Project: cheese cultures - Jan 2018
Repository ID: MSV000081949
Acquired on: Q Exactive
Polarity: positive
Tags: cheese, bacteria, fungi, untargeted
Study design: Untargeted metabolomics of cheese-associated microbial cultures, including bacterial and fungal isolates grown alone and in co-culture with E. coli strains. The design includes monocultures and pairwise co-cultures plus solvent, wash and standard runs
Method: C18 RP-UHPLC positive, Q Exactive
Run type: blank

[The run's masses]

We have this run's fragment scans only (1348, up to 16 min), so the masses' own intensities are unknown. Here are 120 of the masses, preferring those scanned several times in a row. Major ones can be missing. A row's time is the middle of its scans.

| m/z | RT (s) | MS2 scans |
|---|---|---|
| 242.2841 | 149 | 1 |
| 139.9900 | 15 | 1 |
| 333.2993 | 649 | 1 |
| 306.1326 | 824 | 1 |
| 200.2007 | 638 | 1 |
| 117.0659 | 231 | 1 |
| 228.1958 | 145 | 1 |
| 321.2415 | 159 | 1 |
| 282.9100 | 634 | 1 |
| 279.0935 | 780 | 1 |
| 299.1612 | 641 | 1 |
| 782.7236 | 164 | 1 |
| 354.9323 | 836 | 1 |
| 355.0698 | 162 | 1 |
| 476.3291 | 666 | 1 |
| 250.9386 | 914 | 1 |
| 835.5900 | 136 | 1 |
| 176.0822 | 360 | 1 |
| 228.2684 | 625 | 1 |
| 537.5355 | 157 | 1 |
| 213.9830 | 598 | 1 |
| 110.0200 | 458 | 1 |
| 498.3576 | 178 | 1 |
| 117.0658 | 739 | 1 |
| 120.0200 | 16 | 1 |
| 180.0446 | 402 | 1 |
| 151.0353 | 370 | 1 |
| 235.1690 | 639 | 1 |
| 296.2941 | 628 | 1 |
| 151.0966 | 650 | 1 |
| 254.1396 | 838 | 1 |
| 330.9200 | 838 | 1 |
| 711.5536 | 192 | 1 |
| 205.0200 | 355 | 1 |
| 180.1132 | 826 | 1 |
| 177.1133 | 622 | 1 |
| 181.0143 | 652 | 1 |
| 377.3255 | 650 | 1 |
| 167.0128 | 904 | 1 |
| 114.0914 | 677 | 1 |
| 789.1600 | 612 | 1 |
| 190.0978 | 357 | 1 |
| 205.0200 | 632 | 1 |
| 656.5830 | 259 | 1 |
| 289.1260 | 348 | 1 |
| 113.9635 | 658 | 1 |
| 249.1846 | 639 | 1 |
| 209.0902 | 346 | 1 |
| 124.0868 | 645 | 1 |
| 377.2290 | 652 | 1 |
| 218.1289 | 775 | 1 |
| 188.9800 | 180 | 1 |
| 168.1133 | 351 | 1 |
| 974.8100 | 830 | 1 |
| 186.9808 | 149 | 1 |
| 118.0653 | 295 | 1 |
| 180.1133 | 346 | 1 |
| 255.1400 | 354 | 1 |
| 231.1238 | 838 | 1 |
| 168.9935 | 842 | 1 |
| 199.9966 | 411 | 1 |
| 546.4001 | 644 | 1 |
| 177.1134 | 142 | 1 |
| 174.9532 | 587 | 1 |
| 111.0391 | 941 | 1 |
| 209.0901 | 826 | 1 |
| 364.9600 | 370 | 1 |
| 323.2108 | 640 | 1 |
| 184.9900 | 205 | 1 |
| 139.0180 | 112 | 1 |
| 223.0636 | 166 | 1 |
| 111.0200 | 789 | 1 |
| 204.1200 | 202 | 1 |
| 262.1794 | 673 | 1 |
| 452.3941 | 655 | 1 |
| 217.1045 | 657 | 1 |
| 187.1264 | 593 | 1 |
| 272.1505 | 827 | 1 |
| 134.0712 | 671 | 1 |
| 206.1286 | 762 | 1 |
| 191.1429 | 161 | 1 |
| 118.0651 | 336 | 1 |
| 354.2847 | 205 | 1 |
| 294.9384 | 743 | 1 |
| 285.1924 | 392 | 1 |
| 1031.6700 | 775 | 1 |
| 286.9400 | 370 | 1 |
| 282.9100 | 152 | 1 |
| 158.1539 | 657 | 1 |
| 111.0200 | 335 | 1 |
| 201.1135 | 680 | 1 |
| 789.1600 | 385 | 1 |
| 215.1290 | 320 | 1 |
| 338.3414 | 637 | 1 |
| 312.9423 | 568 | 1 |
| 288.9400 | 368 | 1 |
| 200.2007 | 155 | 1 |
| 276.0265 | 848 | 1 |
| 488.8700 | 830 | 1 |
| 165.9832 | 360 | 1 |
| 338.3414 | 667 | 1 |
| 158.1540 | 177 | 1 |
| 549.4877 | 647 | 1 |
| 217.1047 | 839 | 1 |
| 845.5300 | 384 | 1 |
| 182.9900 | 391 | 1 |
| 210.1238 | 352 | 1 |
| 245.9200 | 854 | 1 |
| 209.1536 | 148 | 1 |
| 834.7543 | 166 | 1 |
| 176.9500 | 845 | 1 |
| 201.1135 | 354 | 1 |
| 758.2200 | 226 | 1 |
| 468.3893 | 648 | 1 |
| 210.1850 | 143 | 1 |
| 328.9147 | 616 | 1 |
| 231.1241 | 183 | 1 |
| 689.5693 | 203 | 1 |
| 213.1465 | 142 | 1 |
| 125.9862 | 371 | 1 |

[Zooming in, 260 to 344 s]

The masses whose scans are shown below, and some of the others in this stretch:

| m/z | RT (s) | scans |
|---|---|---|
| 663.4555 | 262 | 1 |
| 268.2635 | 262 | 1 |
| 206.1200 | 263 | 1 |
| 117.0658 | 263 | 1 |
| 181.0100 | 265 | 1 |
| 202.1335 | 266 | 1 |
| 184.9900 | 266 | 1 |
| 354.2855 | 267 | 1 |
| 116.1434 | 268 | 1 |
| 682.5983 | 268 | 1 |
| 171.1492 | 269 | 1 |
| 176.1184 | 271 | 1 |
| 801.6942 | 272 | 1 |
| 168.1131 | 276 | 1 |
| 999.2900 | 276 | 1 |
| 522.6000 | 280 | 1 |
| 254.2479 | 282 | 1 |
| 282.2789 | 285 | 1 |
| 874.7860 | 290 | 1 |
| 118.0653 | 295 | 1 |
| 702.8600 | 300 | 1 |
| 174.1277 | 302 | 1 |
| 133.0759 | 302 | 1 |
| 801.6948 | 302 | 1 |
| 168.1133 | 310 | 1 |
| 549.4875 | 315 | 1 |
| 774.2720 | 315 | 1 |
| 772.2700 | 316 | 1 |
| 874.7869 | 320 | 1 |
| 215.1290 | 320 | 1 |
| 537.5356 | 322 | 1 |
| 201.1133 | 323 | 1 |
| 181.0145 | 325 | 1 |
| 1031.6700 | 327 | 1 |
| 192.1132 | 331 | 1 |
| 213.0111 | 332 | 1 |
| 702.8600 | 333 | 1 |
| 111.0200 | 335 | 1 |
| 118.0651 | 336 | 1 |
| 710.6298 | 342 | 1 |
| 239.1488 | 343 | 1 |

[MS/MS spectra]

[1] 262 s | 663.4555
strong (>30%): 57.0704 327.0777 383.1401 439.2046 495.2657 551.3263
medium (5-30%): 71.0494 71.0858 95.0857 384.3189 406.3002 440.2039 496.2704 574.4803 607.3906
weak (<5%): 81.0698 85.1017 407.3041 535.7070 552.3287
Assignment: [M+H]+ of C42H63O4P, probably Tris(2,4-di-tert-butylphenyl)phosphate, CC(C)(C)c1ccc(OP(=O)(Oc2ccc(C(C)(C)C)cc2C(C)(C)C)Oc2ccc(C(C)(C)C)cc2C(C)(C)C)c(C(C)(C)C)c1. Class: Organic phosphoric acids and derivatives.
Chance of each structure for C42H63O4P [M+H]+:
- Tris(2,4-di-tert-butylphenyl)phosphate, CC(C)(C)c1ccc(OP(=O)(Oc2ccc(C(C)(C)C)cc2C(C)(C)C)Oc2ccc(C(C)(C)C)cc2C(C)(C)C)c(C(C)(C)C)c1, p=0.82
- not listed, p=0.18
Fragment ions:
- 57.0704 C4H9+ (piece *C(C)(C)C)
- 71.0494 C4H7O+
- 71.0858 C5H11+
- 81.0698 C6H9+
- 85.1017 C6H13+
- 95.0857 C7H11+
- 327.0777 C18H16O4P+
- 383.1401 C22H24O4P+
- 439.2046 C26H32O4P+
- 495.2657 C30H40O4P+
- 551.3263 C34H48O4P+
- 607.3906 C38H56O4P+ (C4H8 lost)

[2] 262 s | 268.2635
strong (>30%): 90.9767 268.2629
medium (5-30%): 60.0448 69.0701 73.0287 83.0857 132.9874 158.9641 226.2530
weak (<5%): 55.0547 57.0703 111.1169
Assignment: Ion formula probably C17H34NO+. The call may need more than this one scan. Some main peaks are unassigned, so the spectrum may be mixed.

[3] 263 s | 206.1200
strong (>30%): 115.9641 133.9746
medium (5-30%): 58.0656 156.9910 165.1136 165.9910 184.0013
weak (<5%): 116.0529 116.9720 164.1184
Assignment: Low-mass fragments fit 58.0656 C3H8N+.

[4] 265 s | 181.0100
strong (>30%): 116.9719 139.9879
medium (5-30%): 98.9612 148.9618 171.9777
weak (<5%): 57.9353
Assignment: Likely inorganic or metal-containing ion.

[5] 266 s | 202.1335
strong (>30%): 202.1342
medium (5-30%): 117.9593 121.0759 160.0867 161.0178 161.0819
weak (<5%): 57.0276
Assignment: Ion formula probably C12H16N3+. A better scan would help confirm this.

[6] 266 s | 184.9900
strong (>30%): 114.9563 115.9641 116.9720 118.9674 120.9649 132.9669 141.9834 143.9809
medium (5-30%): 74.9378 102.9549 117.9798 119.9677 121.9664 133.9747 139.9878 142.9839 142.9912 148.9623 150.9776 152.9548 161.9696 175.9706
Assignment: Likely inorganic or metal-containing ion.

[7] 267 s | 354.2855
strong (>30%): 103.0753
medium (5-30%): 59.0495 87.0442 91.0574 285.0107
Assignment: Likely formula C17H36O6 ([M+NH4]+, ion C17H40NO6+). Class: Organooxygen compounds.
Chance of each structure for C17H36O6 [M+NH4]+:
- CCCCOCCOCCOCOCCOCCOCCCC, p=0.21
- CCCCCCOCCOCCOCCOCCOCCOC, p=0.07
- not listed, p=0.72
Fragment ions:
- 59.0495 C3H7O+
- 87.0442 C4H7O2+
- 103.0753 C5H11O2+

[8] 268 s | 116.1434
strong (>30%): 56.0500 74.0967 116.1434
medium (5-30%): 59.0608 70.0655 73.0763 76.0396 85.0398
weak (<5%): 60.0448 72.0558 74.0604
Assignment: Likely formula C7H17N ([M+H]+, ion C7H18N+).

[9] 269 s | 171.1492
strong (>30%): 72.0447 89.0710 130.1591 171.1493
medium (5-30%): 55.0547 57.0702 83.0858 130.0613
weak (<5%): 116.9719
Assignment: [M+H]+ of C9H18N2O; a weak lead is 3-Cyclohexyl-1,1-dimethylurea, CN(C)C(=O)NC1CCCCC1 or something close to it.
Chance of each structure for C9H18N2O [M+H]+:
- 3-Cyclohexyl-1,1-dimethylurea, CN(C)C(=O)NC1CCCCC1, p=0.27
- not listed, p=0.73
Fragment ions:
- 55.0547 C4H7+
- 57.0702 C4H9+
- 72.0447 C3H6NO+ (C6H13N lost)
- 83.0858 C6H11+ (C3H8N2O lost)
- 89.0710 C3H9N2O+ (C6H10 lost)
- 171.1493 C9H19N2O+ precursor

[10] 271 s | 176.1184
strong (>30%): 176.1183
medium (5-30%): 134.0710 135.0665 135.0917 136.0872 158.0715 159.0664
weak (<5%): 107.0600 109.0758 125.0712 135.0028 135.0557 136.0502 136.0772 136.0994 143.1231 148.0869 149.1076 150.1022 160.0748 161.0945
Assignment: Ion formula C10H14N3+; adduct and structure open.
Fragment ions:
- 107.0600 C6H7N2+ (C4H7N lost)
- 109.0758 C6H9N2+ (C4H5N lost)
- 134.0710 C7H8N3+ (C3H6 lost)
- 135.0917 C8H11N2+ (C2H3N lost)
- 136.0872 C7H10N3+ (C3H4 lost)
- 136.0994 C8H12N2+•
- 148.0869 C8H10N3+ (C2H4 lost)
- 149.1076 C9H13N2+ (HCN lost)
- 150.1022 C8H12N3+ (C2H2 lost)
- 161.0945 C9H11N3+•
- 176.1183 C10H14N3+ precursor

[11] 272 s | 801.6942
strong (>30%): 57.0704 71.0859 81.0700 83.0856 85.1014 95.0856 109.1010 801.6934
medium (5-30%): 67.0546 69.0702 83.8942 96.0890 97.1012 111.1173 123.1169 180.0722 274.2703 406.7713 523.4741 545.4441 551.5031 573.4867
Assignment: Ion formula probably C49H94NaO6+.
Fragment ions:
- 57.0704 C4H9+
- 67.0546 C5H7+
- 69.0702 C5H9+
- 71.0859 C5H11+
- 81.0700 C6H9+
- 83.0856 C6H11+
- 85.1014 C6H13+
- 95.0856 C7H11+
- 97.1012 C7H13+
- 109.1010 C8H13+
- 111.1173 C8H15+
- 123.1169 C9H15+
- 523.4741 C33H63O4+
- 573.4867 C35H66NaO4+
- 801.6934 C49H94NaO6+ precursor

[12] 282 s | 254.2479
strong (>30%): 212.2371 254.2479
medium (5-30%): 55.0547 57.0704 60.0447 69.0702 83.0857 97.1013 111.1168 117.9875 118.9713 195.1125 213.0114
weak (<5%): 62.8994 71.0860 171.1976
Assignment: Ion formula C16H32NO+; adduct and structure open.
Chance of each structure:
- N-[(Z)-tetradec-9-enyl]acetamide, CCCCC=CCCCCCCCCNC(C)=O as [M+H]+, p=0.09
- N-(3-hydroxytetradecan-2-yl)acetamide, CCCCCCCCCCCC(O)C(C)NC(C)=O as [M+H-H2O]+, p=0.09
- not listed, p=0.82
Fragment ions:
- 55.0547 C4H7+
- 57.0704 C4H9+
- 60.0447 C2H6NO+
- 69.0702 C5H9+
- 71.0860 C5H11+
- 83.0857 C6H11+
- 97.1013 C7H13+
- 111.1168 C8H15+
- 212.2371 C14H30N+ (C2H2O lost)
- 254.2479 C16H32NO+ precursor

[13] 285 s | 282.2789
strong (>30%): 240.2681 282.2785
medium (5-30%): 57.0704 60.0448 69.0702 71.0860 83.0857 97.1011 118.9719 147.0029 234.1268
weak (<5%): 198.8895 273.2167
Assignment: Ion formula C18H36NO+; adduct and structure open.
Chance of each structure:
- CCCCCCC=CCCCCCCCCNC(C)=O as [M+H]+ (in silico), p=0.13
- N-[(2S,3R)-3-hydroxyhexadecan-2-yl]acetamide, CCCCCCCCCCCCCC(O)C(C)NC(C)=O as [M+H-H2O]+, p=0.08
- not listed, p=0.79
Fragment ions:
- 57.0704 C4H9+
- 60.0448 C2H6NO+
- 69.0702 C5H9+
- 71.0860 C5H11+
- 83.0857 C6H11+
- 97.1011 C7H13+
- 240.2681 C16H34N+ (C2H2O lost)
- 282.2785 C18H36NO+ precursor

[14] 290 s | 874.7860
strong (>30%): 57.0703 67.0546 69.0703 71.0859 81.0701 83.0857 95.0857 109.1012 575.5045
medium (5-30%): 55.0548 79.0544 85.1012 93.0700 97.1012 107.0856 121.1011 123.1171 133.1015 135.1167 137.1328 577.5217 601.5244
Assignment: Ion formula probably C55H104NO6+.
Fragment ions:
- 55.0548 C4H7+
- 57.0703 C4H9+
- 67.0546 C5H7+
- 69.0703 C5H9+
- 71.0859 C5H11+
- 79.0544 C6H7+
- 81.0701 C6H9+
- 83.0857 C6H11+
- 85.1012 C6H13+
- 93.0700 C7H9+
- 95.0857 C7H11+
- 97.1012 C7H13+
- 107.0856 C8H11+
- 109.1012 C8H13+
- 121.1011 C9H13+
- 123.1171 C9H15+
- 133.1015 C10H13+
- 135.1167 C10H15+
- 137.1328 C10H17+
- 575.5045 C37H67O4+
- 577.5217 C37H69O4+

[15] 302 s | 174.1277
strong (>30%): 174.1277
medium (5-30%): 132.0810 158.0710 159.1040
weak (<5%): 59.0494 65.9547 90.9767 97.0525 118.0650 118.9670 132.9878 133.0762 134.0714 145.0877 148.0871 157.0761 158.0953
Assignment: Likely formula C12H15N ([M+H]+, ion C12H16N+).
Chance of each structure for C12H15N [M+H]+:
- 2,2,4-Trimethyl-1,2-dihydroquinoline, CC1=CC(C)(C)Nc2ccccc21, p=0.31
- not listed, p=0.69
Fragment ions:
- 118.0650 C8H8N+ (C4H8 lost)
- 132.0810 C9H10N+ (C3H6 lost)
- 145.0877 C10H11N+•
- 159.1040 C11H13N+•
- 174.1277 C12H16N+ precursor

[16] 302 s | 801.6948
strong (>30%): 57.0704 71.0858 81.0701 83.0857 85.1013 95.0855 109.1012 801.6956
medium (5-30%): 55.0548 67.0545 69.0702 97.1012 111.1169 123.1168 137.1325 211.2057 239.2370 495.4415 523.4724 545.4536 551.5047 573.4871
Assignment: Ion formula probably C49H94NaO6+.
Fragment ions:
- 55.0548 C4H7+
- 57.0704 C4H9+
- 67.0545 C5H7+
- 69.0702 C5H9+
- 71.0858 C5H11+
- 81.0701 C6H9+
- 83.0857 C6H11+
- 85.1013 C6H13+
- 95.0855 C7H11+
- 97.1012 C7H13+
- 109.1012 C8H13+
- 111.1169 C8H15+
- 123.1168 C9H15+
- 137.1325 C10H17+
- 211.2057 C14H27O+
- 239.2370 C16H31O+
- 495.4415 C31H59O4+
- 523.4724 C33H63O4+
- 545.4536 C33H62NaO4+
- 551.5047 C35H67O4+
- 573.4871 C35H66NaO4+
- 801.6956 C49H94NaO6+ precursor

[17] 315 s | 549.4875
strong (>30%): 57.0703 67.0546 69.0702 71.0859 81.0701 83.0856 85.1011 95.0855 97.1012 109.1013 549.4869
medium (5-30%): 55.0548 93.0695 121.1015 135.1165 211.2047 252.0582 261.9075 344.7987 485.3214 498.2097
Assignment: Likely formula C35H66O5 ([M+H-H2O]+, ion C35H65O4+). Class: Glycerolipids.
Fragment ions:
- 55.0548 C4H7+
- 57.0703 C4H9+
- 67.0546 C5H7+
- 69.0702 C5H9+
- 71.0859 C5H11+
- 81.0701 C6H9+
- 83.0856 C6H11+
- 85.1011 C6H13+
- 93.0695 C7H9+
- 95.0855 C7H11+
- 97.1012 C7H13+
- 109.1013 C8H13+
- 121.1015 C9H13+
- 135.1165 C10H15+
- 211.2047 C14H27O+
- 549.4869 C35H65O4+ precursor

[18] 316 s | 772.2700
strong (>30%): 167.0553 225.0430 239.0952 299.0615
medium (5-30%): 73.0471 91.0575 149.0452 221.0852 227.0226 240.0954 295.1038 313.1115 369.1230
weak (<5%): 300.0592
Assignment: Likely siloxane background ion.

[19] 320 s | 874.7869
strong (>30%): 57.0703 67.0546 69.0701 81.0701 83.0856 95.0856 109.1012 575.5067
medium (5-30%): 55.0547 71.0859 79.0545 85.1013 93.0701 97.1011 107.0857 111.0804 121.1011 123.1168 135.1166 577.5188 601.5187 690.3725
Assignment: Lipid: TG 52:3 (C55H100O6, [M+NH4]+).
Fragment ions:
- 55.0547 C4H7+
- 57.0703 C4H9+
- 67.0546 C5H7+
- 69.0701 C5H9+
- 71.0859 C5H11+
- 79.0545 C6H7+
- 81.0701 C6H9+
- 83.0856 C6H11+
- 85.1013 C6H13+
- 93.0701 C7H9+
- 95.0856 C7H11+
- 97.1011 C7H13+
- 107.0857 C8H11+
- 109.1012 C8H13+
- 111.0804 C7H11O+
- 121.1011 C9H13+
- 123.1168 C9H15+
- 135.1166 C10H15+
- 577.5188 C37H69O4+
- 601.5187 C39H69O4+

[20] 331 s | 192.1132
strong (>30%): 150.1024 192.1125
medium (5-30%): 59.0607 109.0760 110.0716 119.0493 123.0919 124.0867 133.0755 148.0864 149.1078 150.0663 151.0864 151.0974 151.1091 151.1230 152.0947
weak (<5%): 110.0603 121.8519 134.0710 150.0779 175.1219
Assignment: Ion formula C10H14N3O+; adduct and structure open.
Fragment ions:
- 59.0607 C2H7N2+
- 109.0760 C6H9N2+ (C4H5NO lost)
- 110.0603 C6H8NO+ (C4H6N2 lost)
- 110.0716 C5H8N3+ (C5H6O lost)
- 119.0493 C8H7O+ (C2H7N3 lost)
- 123.0919 C7H11N2+ (C3H3NO lost)
- 124.0867 C6H10N3+ (C4H4O lost)
- 133.0755 C8H9N2+ (C2H5NO lost)
- 134.0710 C7H8N3+ (C3H6O lost)
- 148.0864 C8H10N3+ (C2H4O lost)
- 149.1078 C9H13N2+ (HNCO lost)
- 150.0663 C7H8N3O+ (C3H6 lost)
- 150.0779 C8H10N2O+•
- 150.1024 C8H12N3+ (C2H2O lost)
- 151.0864 C8H11N2O+ (C2H3N lost)
- 152.0947 C8H12N2O+•
- 192.1125 C10H14N3O+ precursor

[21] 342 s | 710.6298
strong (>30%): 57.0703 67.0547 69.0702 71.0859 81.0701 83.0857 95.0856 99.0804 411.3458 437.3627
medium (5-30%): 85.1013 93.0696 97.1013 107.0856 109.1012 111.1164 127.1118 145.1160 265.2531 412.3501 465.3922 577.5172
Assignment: Level 3: TG 40:1 | C43H80O6 | [M+NH4]+.
Fragment ions:
- 57.0703 C4H9+
- 67.0547 C5H7+
- 69.0702 C5H9+
- 71.0859 C5H11+
- 81.0701 C6H9+
- 83.0857 C6H11+
- 85.1013 C6H13+
- 93.0696 C7H9+
- 95.0856 C7H11+
- 97.1013 C7H13+
- 99.0804 C6H11O+
- 107.0856 C8H11+
- 109.1012 C8H13+
- 111.1164 C8H15+
- 127.1118 C8H15O+
- 265.2531 C18H33O+
- 411.3458 C25H47O4+
- 437.3627 C27H49O4+
- 465.3922 C29H53O4+
- 577.5172 C37H69O4+

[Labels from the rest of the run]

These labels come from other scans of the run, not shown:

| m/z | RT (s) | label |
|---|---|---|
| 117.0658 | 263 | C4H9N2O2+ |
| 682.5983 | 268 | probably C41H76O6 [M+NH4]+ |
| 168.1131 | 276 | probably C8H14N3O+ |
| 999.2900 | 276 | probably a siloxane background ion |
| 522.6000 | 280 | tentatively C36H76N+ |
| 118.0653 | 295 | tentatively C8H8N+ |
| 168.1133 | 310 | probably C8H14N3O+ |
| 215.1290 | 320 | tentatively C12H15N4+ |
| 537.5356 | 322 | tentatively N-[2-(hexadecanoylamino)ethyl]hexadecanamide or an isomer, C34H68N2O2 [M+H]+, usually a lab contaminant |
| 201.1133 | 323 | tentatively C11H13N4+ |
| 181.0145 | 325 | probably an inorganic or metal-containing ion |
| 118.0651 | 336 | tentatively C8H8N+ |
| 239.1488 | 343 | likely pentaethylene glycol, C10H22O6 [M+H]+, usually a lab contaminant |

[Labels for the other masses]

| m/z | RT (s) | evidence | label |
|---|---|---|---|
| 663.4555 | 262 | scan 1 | likely Tris(2,4-di-tert-butylphenyl)phosphate, C42H63O4P [M+H]+, usually a lab contaminant |
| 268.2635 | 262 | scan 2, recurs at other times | tentatively C17H34NO+ (the spectrum may be mixed) (perhaps background, or a peak's tail) |
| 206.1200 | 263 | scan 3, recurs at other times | not assigned (perhaps background, or a peak's tail) |
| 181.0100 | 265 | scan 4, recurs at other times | probably an inorganic or metal-containing ion (perhaps background, or a peak's tail) |
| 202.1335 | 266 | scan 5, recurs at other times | tentatively C12H16N3+ (perhaps background, or a peak's tail) |
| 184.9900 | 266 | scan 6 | probably an inorganic or metal-containing ion |
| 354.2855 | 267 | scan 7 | probably C17H36O6 [M+NH4]+ |
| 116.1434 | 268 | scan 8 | probably C7H17N [M+H]+ |
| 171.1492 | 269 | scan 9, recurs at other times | tentatively 3-Cyclohexyl-1,1-dimethylurea or an isomer, C9H18N2O [M+H]+ (perhaps background, or a peak's tail) |
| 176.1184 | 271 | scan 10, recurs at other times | C10H14N3+ (perhaps background, or a peak's tail) |
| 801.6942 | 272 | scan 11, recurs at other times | tentatively C49H94NaO6+ (perhaps background, or a peak's tail) |
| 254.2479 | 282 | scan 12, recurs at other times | C16H32NO+ (perhaps background, or a peak's tail) |
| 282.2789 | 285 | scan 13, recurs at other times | C18H36NO+ (perhaps background, or a peak's tail) |
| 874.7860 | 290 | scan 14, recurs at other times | tentatively C55H104NO6+ (perhaps background, or a peak's tail) |
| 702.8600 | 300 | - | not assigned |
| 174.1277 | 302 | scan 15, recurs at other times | probably C12H15N [M+H]+ (perhaps background, or a peak's tail) |
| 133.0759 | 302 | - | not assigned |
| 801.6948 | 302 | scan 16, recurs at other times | tentatively C49H94NaO6+ (perhaps background, or a peak's tail) |
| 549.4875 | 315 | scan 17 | probably C35H66O5 [M+H-H2O]+ |
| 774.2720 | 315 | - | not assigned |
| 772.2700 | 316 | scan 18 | probably a siloxane background ion |
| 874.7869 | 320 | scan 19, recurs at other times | TG 52:3, C55H100O6 [M+NH4]+ (perhaps background, or a peak's tail) |
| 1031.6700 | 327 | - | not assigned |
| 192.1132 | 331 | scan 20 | C10H14N3O+ |
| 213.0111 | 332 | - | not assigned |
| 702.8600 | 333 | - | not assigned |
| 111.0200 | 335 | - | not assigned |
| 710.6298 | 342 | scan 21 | TG 40:1, C43H80O6 [M+NH4]+ |